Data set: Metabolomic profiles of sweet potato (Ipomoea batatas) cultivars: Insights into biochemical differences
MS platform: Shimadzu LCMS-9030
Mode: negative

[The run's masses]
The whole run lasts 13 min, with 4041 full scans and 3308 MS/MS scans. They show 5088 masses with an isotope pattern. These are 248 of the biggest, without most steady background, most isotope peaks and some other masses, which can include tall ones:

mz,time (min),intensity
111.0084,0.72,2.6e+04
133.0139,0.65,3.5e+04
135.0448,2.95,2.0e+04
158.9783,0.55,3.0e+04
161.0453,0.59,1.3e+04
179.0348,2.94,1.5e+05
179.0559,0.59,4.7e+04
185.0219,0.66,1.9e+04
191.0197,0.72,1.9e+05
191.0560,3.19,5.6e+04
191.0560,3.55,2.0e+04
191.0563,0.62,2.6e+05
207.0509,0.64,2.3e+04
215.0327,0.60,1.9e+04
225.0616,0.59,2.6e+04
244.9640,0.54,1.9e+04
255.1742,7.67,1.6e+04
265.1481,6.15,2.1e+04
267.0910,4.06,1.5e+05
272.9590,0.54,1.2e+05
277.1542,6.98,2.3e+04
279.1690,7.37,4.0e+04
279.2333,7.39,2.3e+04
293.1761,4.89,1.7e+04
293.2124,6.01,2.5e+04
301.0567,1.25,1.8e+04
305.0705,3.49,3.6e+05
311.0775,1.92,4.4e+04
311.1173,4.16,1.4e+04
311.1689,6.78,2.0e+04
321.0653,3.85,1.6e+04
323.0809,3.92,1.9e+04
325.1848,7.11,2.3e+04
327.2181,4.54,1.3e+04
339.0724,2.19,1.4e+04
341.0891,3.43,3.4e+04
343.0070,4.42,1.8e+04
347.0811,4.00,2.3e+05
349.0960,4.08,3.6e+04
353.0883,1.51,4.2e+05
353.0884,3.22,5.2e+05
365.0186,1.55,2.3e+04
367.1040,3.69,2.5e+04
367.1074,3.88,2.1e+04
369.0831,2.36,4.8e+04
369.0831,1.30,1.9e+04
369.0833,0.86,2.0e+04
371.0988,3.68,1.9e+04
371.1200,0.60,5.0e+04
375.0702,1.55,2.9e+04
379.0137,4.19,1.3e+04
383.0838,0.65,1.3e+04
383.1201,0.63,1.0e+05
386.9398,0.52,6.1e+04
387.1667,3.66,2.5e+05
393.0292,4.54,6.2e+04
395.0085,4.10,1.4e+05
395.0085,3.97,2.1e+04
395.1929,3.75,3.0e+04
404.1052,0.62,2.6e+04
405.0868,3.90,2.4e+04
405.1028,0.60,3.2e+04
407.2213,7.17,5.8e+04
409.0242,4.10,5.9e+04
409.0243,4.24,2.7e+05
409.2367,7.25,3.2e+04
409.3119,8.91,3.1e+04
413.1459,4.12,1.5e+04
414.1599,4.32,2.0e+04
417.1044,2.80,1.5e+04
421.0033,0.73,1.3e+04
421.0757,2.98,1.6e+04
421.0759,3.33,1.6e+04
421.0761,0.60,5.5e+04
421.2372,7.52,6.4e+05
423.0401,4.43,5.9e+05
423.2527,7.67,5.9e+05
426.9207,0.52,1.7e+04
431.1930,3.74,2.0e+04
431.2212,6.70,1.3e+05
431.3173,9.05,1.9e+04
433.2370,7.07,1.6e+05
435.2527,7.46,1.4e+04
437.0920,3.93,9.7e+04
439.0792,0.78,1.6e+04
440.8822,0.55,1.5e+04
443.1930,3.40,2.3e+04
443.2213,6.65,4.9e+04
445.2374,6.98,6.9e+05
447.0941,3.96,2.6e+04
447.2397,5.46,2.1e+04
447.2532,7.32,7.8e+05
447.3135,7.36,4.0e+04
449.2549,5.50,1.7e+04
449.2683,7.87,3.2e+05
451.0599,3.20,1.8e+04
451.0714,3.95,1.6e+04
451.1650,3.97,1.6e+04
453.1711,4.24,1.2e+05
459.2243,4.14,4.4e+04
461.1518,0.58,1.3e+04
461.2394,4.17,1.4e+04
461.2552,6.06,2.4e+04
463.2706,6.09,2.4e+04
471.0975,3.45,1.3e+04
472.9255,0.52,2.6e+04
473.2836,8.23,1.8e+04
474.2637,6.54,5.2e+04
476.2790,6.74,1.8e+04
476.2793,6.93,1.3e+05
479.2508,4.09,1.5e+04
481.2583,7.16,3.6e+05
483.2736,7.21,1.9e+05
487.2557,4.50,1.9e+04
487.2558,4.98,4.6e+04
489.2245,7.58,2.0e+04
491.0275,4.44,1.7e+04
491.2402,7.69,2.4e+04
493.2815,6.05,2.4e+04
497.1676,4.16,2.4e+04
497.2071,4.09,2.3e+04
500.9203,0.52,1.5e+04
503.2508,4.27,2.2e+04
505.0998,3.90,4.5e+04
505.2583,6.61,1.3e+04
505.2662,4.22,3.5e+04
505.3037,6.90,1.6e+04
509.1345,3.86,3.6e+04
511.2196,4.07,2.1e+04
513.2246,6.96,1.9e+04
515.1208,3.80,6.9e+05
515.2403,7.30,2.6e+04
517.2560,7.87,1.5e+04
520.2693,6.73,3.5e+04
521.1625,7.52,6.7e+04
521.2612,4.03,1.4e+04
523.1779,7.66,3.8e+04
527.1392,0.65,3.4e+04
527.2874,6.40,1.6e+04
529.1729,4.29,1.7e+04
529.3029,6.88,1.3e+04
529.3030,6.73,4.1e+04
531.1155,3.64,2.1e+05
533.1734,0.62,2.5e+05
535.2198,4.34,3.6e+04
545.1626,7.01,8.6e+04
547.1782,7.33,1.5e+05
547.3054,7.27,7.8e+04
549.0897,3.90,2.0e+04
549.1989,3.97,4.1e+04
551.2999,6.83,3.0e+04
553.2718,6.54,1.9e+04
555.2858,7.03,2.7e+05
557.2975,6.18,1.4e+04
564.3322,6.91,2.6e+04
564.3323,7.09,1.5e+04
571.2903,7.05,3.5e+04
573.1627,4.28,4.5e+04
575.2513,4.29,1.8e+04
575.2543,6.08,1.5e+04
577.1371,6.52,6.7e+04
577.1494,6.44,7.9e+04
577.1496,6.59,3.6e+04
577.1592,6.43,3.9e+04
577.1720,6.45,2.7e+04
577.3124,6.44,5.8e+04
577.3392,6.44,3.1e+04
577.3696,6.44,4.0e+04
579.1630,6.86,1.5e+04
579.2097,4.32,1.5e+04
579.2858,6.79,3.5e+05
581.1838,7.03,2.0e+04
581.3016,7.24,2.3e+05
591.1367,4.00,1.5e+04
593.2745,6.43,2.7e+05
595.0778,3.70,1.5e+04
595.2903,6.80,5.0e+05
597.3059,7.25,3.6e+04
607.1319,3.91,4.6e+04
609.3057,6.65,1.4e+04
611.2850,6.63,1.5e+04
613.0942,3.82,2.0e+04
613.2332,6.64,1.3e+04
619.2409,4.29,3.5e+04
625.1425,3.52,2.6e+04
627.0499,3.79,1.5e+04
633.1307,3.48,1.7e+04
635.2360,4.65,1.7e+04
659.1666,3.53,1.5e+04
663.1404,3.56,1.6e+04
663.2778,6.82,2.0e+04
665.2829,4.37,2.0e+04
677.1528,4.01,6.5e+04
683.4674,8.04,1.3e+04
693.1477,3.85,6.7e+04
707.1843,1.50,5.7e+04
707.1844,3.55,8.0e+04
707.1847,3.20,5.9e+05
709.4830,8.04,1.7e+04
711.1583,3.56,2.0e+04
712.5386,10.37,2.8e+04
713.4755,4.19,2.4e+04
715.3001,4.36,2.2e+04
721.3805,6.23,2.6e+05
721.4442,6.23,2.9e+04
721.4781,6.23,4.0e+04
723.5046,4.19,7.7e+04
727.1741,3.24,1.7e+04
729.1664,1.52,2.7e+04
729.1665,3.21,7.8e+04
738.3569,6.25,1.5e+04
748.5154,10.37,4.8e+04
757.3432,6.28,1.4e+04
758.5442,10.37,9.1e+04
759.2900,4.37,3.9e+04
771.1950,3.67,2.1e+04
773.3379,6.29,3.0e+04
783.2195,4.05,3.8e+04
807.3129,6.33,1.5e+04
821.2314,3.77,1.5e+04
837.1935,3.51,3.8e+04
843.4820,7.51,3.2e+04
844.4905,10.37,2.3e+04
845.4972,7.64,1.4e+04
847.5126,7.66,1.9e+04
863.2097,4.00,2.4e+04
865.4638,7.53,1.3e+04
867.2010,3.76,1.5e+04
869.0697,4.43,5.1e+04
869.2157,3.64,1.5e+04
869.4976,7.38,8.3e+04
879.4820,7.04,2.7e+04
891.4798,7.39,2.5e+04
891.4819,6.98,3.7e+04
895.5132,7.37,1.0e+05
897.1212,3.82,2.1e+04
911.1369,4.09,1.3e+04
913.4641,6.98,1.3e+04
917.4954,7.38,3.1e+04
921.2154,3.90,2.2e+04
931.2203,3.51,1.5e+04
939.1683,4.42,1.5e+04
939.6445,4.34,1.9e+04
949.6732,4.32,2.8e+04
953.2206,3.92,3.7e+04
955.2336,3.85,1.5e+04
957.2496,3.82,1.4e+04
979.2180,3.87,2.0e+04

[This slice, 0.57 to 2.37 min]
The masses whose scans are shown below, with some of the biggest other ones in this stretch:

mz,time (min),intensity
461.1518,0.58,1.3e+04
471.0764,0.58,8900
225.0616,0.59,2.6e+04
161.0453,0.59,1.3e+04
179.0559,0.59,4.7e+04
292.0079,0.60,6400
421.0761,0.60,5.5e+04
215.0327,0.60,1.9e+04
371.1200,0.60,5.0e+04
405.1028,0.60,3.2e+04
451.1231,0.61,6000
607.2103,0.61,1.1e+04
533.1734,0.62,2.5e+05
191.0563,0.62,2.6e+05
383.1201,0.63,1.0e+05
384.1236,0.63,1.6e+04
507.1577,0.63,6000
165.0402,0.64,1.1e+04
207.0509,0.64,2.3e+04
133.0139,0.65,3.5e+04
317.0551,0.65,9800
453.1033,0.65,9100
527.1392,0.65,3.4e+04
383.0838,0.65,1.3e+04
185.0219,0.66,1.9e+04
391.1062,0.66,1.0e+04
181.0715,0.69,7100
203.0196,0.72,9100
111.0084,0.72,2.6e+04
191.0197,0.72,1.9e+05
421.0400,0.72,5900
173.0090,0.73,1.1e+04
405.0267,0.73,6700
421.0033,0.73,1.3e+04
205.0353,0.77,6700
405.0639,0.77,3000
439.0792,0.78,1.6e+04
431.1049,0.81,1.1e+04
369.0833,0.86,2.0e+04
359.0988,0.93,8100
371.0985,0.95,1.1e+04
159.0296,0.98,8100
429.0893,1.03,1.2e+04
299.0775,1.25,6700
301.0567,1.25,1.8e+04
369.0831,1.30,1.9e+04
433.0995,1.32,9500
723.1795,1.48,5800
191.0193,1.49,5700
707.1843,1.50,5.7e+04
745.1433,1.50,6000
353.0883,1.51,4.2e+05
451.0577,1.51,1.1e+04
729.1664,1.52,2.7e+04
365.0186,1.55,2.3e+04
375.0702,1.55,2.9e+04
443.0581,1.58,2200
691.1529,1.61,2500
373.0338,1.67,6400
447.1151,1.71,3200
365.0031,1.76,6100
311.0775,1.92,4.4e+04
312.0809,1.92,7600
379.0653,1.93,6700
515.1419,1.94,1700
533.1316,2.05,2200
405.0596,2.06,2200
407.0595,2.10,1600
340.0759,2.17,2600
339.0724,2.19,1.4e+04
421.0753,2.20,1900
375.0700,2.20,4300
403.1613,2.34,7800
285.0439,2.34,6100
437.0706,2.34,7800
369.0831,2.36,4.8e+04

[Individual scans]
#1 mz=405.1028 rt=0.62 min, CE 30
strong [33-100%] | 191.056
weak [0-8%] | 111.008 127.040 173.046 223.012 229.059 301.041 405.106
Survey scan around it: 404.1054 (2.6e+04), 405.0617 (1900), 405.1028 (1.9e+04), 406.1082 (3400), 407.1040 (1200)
The ion is C14H22NaO12-. This ion alone may not settle the call. Estimated probability 0.97.
Peak assignments:
  191.056 C7H11O6-

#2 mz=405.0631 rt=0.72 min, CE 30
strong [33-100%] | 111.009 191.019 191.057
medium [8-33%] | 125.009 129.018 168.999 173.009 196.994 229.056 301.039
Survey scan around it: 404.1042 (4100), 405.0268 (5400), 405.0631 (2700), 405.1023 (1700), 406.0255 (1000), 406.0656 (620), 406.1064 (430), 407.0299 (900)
Small ions: 173.009 C6H5O6-, 111.009 C5H3O3-. The spectrum may be mixed.

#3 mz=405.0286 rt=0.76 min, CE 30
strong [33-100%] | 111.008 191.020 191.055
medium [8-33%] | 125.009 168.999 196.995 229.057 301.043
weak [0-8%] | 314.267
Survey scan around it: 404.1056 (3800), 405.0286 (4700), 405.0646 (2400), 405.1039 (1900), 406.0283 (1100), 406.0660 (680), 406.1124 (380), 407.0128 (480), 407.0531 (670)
Small ions: 111.008 C5H3O3-. Ranked ion formulas (unconfirmed): C12H14N4O8PS- 0.12.

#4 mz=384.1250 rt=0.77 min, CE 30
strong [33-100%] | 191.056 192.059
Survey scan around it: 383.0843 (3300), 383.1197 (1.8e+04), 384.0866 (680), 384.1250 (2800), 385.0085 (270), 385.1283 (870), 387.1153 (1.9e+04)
Tentative composition C14H23O12-. The selected precursor is its M+1 isotope peak.

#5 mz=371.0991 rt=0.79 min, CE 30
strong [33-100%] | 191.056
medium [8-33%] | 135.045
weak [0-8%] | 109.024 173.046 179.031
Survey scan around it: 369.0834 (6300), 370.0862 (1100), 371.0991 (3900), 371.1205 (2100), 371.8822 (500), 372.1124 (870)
C16H19O10-; most likely C16H20O10 as [M-H]-. No structure assigned. Estimated probability 0.94. Class: Organooxygen compounds.
Candidates for C16H20O10 [M-H]-, with the chance of each:
  O=C(CC(O)c1ccc(O)c(O)c1)OC1CC(O)(C(=O)O)CC(O)C1O (25%)
  O=C(O)C(Cc1ccc(O)c(O)c1)OC1CC(O)(C(=O)O)CC(O)C1O (3%)
  not listed (72%)
Peak assignments:
  135.045 C8H7O2-
  173.046 C7H9O5-
  191.056 C7H11O6-

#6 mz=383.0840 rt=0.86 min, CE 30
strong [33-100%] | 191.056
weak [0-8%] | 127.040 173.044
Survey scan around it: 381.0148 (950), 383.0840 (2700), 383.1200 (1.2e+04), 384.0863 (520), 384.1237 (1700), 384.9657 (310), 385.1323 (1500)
Tentative composition C13H19O13-. Estimated probability 0.65. The spectrum may be mixed.
Peak assignments:
  191.056 C7H11O6-

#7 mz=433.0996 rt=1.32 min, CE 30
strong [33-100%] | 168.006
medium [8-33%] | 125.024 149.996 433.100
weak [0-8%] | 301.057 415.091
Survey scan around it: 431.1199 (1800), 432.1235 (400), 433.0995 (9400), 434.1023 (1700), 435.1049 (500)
Tentative composition C17H21O13-. Estimated probability 0.67.
Peak assignments:
  125.024 C6H5O3-
  168.006 C7H4O5-•
  301.057 C12H13O9-
  433.100 precursor

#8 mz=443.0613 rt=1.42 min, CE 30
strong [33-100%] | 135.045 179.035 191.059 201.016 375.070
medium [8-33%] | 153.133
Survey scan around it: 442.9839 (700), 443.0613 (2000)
Ranked ion formulas (unconfirmed): C15H16N4O10P- 0.13.

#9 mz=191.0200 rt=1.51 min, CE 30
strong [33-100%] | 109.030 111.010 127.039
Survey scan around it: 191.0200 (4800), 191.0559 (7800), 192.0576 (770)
Tentatively Citric acid, O=C(O)CC(O)(CC(=O)O)C(=O)O or a related isomer (C6H8O7, [M-H]-). The spectrum may be mixed.

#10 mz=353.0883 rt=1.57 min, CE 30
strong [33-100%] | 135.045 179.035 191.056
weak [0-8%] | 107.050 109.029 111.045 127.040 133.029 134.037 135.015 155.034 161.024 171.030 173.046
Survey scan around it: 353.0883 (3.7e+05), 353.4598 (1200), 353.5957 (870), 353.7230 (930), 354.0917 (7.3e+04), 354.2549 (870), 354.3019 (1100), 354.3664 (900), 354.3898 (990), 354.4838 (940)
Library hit: Chlorogenic Acid; C16H18O9; [M-H]-; O=C(C=Cc1ccc(O)c(O)c1)OC1CC(O)(C(=O)O)CC(O)C1O.
Peak assignments:
  107.050 C7H7O-
  109.029 C6H5O2- (piece *c1ccc(O)c(O)c1)
  111.045 C6H7O2-
  127.040 C6H7O3-
  133.029 C8H5O2- (piece *C=Cc1ccc(O)c(O)c1)
  135.045 C8H7O2- (piece *C=Cc1ccc(O)c(O)c1)
  161.024 C9H5O3- (piece *C(=O)C=Cc1ccc(O)c(O)c1)
  171.030 C7H7O5-
  173.046 C7H9O5- (piece *C1CC(O)(C(=O)O)CC(O)C1O)
  179.035 C9H7O4- caffeate
  191.056 C7H11O6- quinate

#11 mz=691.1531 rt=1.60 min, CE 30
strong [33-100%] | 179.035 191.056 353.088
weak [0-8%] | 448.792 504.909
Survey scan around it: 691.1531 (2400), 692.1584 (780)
C31H31O18-; most likely C31H32O18 as [M-H]-. No structure assigned. Estimated probability 0.72. Class: Organooxygen compounds.
Peak assignments:
  179.035 C9H7O4-
  191.056 C7H11O6-
  353.088 C16H17O9-

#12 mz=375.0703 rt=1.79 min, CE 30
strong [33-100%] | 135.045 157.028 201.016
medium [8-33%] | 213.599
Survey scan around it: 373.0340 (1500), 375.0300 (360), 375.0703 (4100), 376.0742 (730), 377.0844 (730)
This mass peaks at the same time as that of scan 10, and the two masses fit one molecule, C16H18O9, as [M-H]- there and [M+Na-2H]- here. That would make the ion C16H16NaO9-.
Peak assignments:
  135.045 C8H7O2-
  157.028 C8H6NaO2-

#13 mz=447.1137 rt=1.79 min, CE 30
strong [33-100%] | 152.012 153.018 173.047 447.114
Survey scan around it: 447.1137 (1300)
The ion is C18H23O13-. A better scan would help confirm this.

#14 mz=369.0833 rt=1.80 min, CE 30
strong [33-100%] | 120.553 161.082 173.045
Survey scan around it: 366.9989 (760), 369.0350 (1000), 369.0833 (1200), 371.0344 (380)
The ion is C16H17O10-. A better scan would help confirm this.

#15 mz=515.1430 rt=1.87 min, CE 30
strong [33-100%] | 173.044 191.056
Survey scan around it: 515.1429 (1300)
Tentatively O=C(C=Cc1ccc(OC2OC(CO)C(O)C(O)C2O)c(O)c1)OC1CC(O)(C(=O)O)CC(O)C1O or a related isomer (C22H28O14, [M-H]-). Estimated probability 0.51.
Candidates for C22H28O14 [M-H]-, with the chance of each:
  O=C(C=Cc1ccc(OC2OC(CO)C(O)C(O)C2O)c(O)c1)OC1CC(O)(C(=O)O)CC(O)C1O (16%)
  4-O-(4-O-glucopyranosylcaffeoyl)quinic acid, O=C(C=Cc1ccc(OC2OC(CO)C(O)C(O)C2O)c(O)c1)OC1C(O)CC(O)(C(=O)O)CC1O (6%)
  not listed (78%)
Peak assignments:
  191.056 C7H11O6-

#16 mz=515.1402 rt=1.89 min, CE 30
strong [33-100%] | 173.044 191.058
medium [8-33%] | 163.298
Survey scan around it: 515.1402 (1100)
Tentative composition C22H27O14-. A better scan would help confirm this. Some main peaks are unassigned, so the spectrum may be mixed.

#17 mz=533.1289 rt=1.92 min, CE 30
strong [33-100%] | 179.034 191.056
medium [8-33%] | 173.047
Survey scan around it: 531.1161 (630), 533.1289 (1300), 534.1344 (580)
C25H25O13-; most likely C25H26O13 as [M-H]-. No structure assigned. Estimated probability 0.99. Class: Organooxygen compounds.
Peak assignments:
  179.034 C9H7O4-
  191.056 C7H11O6-

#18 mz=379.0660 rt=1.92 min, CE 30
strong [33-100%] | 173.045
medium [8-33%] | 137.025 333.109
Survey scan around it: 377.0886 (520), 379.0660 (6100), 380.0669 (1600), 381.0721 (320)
C15H16NaO10-; most likely C14H16O8 as [M-H+HCOONa]-. No structure assigned. This ion alone may not settle the call. Estimated probability 0.82.
Peak assignments:
  137.025 C7H5O3-
  173.045 C7H9O5-

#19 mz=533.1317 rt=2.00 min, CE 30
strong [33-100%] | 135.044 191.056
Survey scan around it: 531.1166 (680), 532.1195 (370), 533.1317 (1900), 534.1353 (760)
C25H25O13-; most likely C25H26O13 as [M-H]-. No structure assigned. A better scan would help confirm this. Estimated probability 0.91.
Candidates for C25H26O13 [M-H]-, with the chance of each:
  COc1cc(C(=O)OC2CC(O)(C(=O)O)CC(O)C2OC(=O)C=Cc2ccc(O)c(O)c2)cc(OC)c1O (7%)
  COc1cc(C(=O)OC2CC(O)(C(=O)O)CC(OC(=O)C=Cc3ccc(O)c(O)c3)C2O)cc(OC)c1O (4%)
  not listed (89%)
Peak assignments:
  135.044 C8H7O2-
  191.056 C7H11O6-

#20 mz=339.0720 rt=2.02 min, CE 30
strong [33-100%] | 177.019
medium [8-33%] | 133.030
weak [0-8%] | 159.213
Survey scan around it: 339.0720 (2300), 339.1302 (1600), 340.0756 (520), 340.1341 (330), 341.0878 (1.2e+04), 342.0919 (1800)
Tentatively Esculin, O=c1ccc2cc(OC3OC(CO)C(O)C(O)C3O)c(O)cc2o1 or a related isomer (C15H16O9, [M-H]-). Estimated probability 0.52. Class: Coumarins and derivatives.
Peak assignments:
  133.030 C8H5O2-
  177.019 C9H5O4-

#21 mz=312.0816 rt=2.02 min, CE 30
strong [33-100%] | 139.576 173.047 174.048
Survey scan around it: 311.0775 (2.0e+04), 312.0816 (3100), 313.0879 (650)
The ion is C14H15O8-. The selected precursor is its M+1 isotope peak.

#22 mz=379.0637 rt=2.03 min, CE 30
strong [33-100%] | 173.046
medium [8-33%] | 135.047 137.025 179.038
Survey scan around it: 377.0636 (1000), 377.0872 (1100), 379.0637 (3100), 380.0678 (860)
Tentative composition C15H16NaO10-. This ion alone may not settle the call. Estimated probability 0.70.
Peak assignments:
  137.025 C7H5O3-
  173.046 C7H9O5-

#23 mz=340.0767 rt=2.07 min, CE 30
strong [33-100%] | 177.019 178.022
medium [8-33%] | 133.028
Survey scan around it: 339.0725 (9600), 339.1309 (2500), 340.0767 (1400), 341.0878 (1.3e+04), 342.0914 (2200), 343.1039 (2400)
The ion is C15H15O9-. The selected precursor is its M+1 isotope peak.

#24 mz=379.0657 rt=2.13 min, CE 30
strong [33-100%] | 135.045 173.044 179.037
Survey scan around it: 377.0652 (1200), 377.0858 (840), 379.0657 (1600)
The ion is C15H16NaO10-. This ion alone may not settle the call.

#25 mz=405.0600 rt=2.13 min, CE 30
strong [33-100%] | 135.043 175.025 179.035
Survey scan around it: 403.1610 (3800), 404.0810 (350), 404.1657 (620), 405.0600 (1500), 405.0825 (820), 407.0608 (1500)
Tentative composition C16H18ClO10-. This ion alone may not settle the call. Estimated probability 0.74.
Peak assignments:
  175.025 C6H7O6-
  179.035 C9H7O4-

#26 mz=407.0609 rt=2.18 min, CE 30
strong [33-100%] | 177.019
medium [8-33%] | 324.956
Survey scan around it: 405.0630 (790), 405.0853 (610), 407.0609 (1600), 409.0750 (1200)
Tentatively Esculin, O=c1ccc2cc(OC3OC(CO)C(O)C(O)C3O)c(O)cc2o1 or a related isomer (C15H16O9, [M-H+HCOONa]-). This ion alone may not settle the call. Estimated probability 0.61.
Peak assignments:
  177.019 C9H5O4-

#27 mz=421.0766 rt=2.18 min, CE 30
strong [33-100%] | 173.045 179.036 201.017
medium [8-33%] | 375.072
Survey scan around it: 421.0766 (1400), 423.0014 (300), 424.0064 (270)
Tentative composition C17H18NaO11-. This ion alone may not settle the call. Estimated probability 0.68.
Peak assignments:
  173.045 C7H9O5-
  179.036 C9H7O4-
  201.017 C9H6NaO4-

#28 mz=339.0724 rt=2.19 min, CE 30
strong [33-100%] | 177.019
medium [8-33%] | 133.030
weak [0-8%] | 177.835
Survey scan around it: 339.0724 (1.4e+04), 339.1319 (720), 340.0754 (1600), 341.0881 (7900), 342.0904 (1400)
Tentatively Esculin, O=c1ccc2cc(OC3OC(CO)C(O)C(O)C3O)c(O)cc2o1 or a related isomer (C15H16O9, [M-H]-). Estimated probability 0.52. Class: Coumarins and derivatives.
Peak assignments:
  133.030 C8H5O2-
  177.019 C9H5O4-

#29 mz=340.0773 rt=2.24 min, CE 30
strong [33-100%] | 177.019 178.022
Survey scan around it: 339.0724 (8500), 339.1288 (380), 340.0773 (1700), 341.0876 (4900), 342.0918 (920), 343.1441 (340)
Tentative composition C15H15O9-. The selected precursor is its M+1 isotope peak.

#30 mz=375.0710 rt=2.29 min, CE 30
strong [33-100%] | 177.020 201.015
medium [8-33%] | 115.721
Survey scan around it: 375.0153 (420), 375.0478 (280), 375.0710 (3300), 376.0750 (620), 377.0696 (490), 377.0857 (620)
Tentatively Cryptochlorogenic acid, O=C(C=Cc1ccc(O)c(O)c1)OC1C(O)CC(O)(C(=O)O)CC1O (C16H18O9, [M+Na-2H]-). This ion alone may not settle the call. Estimated probability 0.52.
Peak assignments:
  177.020 C9H5O4-

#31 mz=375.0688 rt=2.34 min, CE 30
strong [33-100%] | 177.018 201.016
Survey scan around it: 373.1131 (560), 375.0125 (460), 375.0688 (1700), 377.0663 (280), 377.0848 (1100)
Tentatively Cryptochlorogenic acid, O=C(C=Cc1ccc(O)c(O)c1)OC1C(O)CC(O)(C(=O)O)CC1O or a related isomer (C16H18O9, [M+Na-2H]-). This ion alone may not settle the call. Estimated probability 0.55.
Peak assignments:
  177.018 C7H6NaO4-
  201.016 C9H6NaO4-

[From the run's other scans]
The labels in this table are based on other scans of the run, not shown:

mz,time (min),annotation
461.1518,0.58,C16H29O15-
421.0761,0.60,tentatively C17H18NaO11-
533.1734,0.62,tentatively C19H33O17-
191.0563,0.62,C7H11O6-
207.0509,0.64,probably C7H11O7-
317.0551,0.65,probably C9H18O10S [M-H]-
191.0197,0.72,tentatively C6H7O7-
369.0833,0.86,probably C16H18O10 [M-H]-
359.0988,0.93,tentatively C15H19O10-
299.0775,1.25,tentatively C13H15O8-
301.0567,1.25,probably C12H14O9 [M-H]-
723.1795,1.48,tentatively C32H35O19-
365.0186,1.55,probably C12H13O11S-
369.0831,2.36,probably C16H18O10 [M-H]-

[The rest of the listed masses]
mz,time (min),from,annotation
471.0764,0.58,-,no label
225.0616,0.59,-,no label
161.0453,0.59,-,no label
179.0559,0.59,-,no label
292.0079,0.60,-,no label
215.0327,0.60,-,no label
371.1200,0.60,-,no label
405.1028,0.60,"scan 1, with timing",probably [2M+Na-2H]- of the molecule that gives 191.0563 (C7H12O6)
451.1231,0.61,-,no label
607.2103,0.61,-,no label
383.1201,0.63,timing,probably [2M-H]- of the molecule that gives 191.0563 (C7H12O6)
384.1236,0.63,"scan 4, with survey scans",probably an isotope peak of 383.1201
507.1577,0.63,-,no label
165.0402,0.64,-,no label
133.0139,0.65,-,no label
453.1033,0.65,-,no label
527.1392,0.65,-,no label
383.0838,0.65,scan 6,tentatively C13H19O13- (the spectrum may be mixed)
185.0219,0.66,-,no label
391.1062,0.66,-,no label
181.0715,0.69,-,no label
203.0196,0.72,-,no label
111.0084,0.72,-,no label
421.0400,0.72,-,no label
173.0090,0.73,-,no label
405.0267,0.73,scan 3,no label
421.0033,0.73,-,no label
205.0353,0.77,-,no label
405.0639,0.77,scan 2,no label
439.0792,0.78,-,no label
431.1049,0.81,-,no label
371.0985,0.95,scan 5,probably C16H20O10 [M-H]-
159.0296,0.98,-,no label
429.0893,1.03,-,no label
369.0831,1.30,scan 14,probably C16H17O10-
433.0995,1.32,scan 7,tentatively C17H21O13-
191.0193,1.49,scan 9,"tentatively Citric acid or an isomer, C6H8O7 [M-H]- (the spectrum may be mixed)"
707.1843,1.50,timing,probably [2M-H]- of the molecule that gives 353.0883 (putatively Chlorogenic Acid)
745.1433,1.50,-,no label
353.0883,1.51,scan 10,"putatively Chlorogenic Acid, C16H18O9 [M-H]-"
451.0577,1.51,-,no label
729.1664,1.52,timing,probably [2M+Na-2H]- of the molecule that gives 353.0883 (putatively Chlorogenic Acid)
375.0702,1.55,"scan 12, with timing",probably [M+Na-2H]- of the molecule that gives 353.0883 (putatively Chlorogenic Acid)
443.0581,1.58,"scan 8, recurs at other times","no label (perhaps background, or a peak's tail)"
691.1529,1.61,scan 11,probably C31H32O18 [M-H]-
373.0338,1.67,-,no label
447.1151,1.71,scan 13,probably C18H23O13-
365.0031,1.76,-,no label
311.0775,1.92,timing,probably [M-H]- of the molecule that gives 379.0653 (C14H16O8)
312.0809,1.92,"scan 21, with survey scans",probably an isotope peak of 311.0775
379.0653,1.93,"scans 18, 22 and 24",probably C14H16O8 [M-H+HCOONa]-
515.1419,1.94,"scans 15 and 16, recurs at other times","tentatively O=C(C=Cc1ccc(OC2OC(CO)C(O)C(O)C2O)c(O)c1)OC1CC(O)(C(=O)O)CC(O)C1O or an isomer, C22H28O14 [M-H]- (perhaps background, or a peak's tail)"
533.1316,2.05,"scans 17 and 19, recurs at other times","probably C25H26O13 [M-H]- (perhaps background, or a peak's tail)"
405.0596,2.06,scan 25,tentatively C16H18ClO10-
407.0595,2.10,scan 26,"tentatively Esculin or an isomer, C15H16O9 [M-H+HCOONa]-"
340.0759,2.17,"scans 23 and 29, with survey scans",probably an isotope peak of 339.0724
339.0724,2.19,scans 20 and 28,"tentatively Esculin or an isomer, C15H16O9 [M-H]-"
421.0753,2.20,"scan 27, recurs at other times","tentatively C17H18NaO11- (perhaps background, or a peak's tail)"
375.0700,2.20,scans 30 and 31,"tentatively Cryptochlorogenic acid, C16H18O9 [M+Na-2H]-"
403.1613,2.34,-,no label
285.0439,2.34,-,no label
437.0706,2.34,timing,probably [M-H+HCOONa]- of the molecule that gives 369.0831 (C16H18O10)

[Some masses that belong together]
- At 0.62 min, 3 masses probably come from one molecule, C7H12O6: 191.0563 [M-H]-, 383.1201 [2M-H]- and 405.1028 [2M+Na-2H]-.
- At 1.51 min, 4 masses probably come from one molecule, putatively Chlorogenic Acid (C16H18O9): 353.0883 [M-H]-, 375.0702 [M+Na-2H]-, 707.1843 [2M-H]- and 729.1664 [2M+Na-2H]-.
- At 1.93 min, 2 masses probably come from one molecule, C14H16O8: 379.0653 [M-H+HCOONa]- and 311.0775 [M-H]-.
- At 2.36 min, 2 masses probably come from one molecule, C16H18O10: 369.0831 [M-H]- and 437.0706 [M-H+HCOONa]-.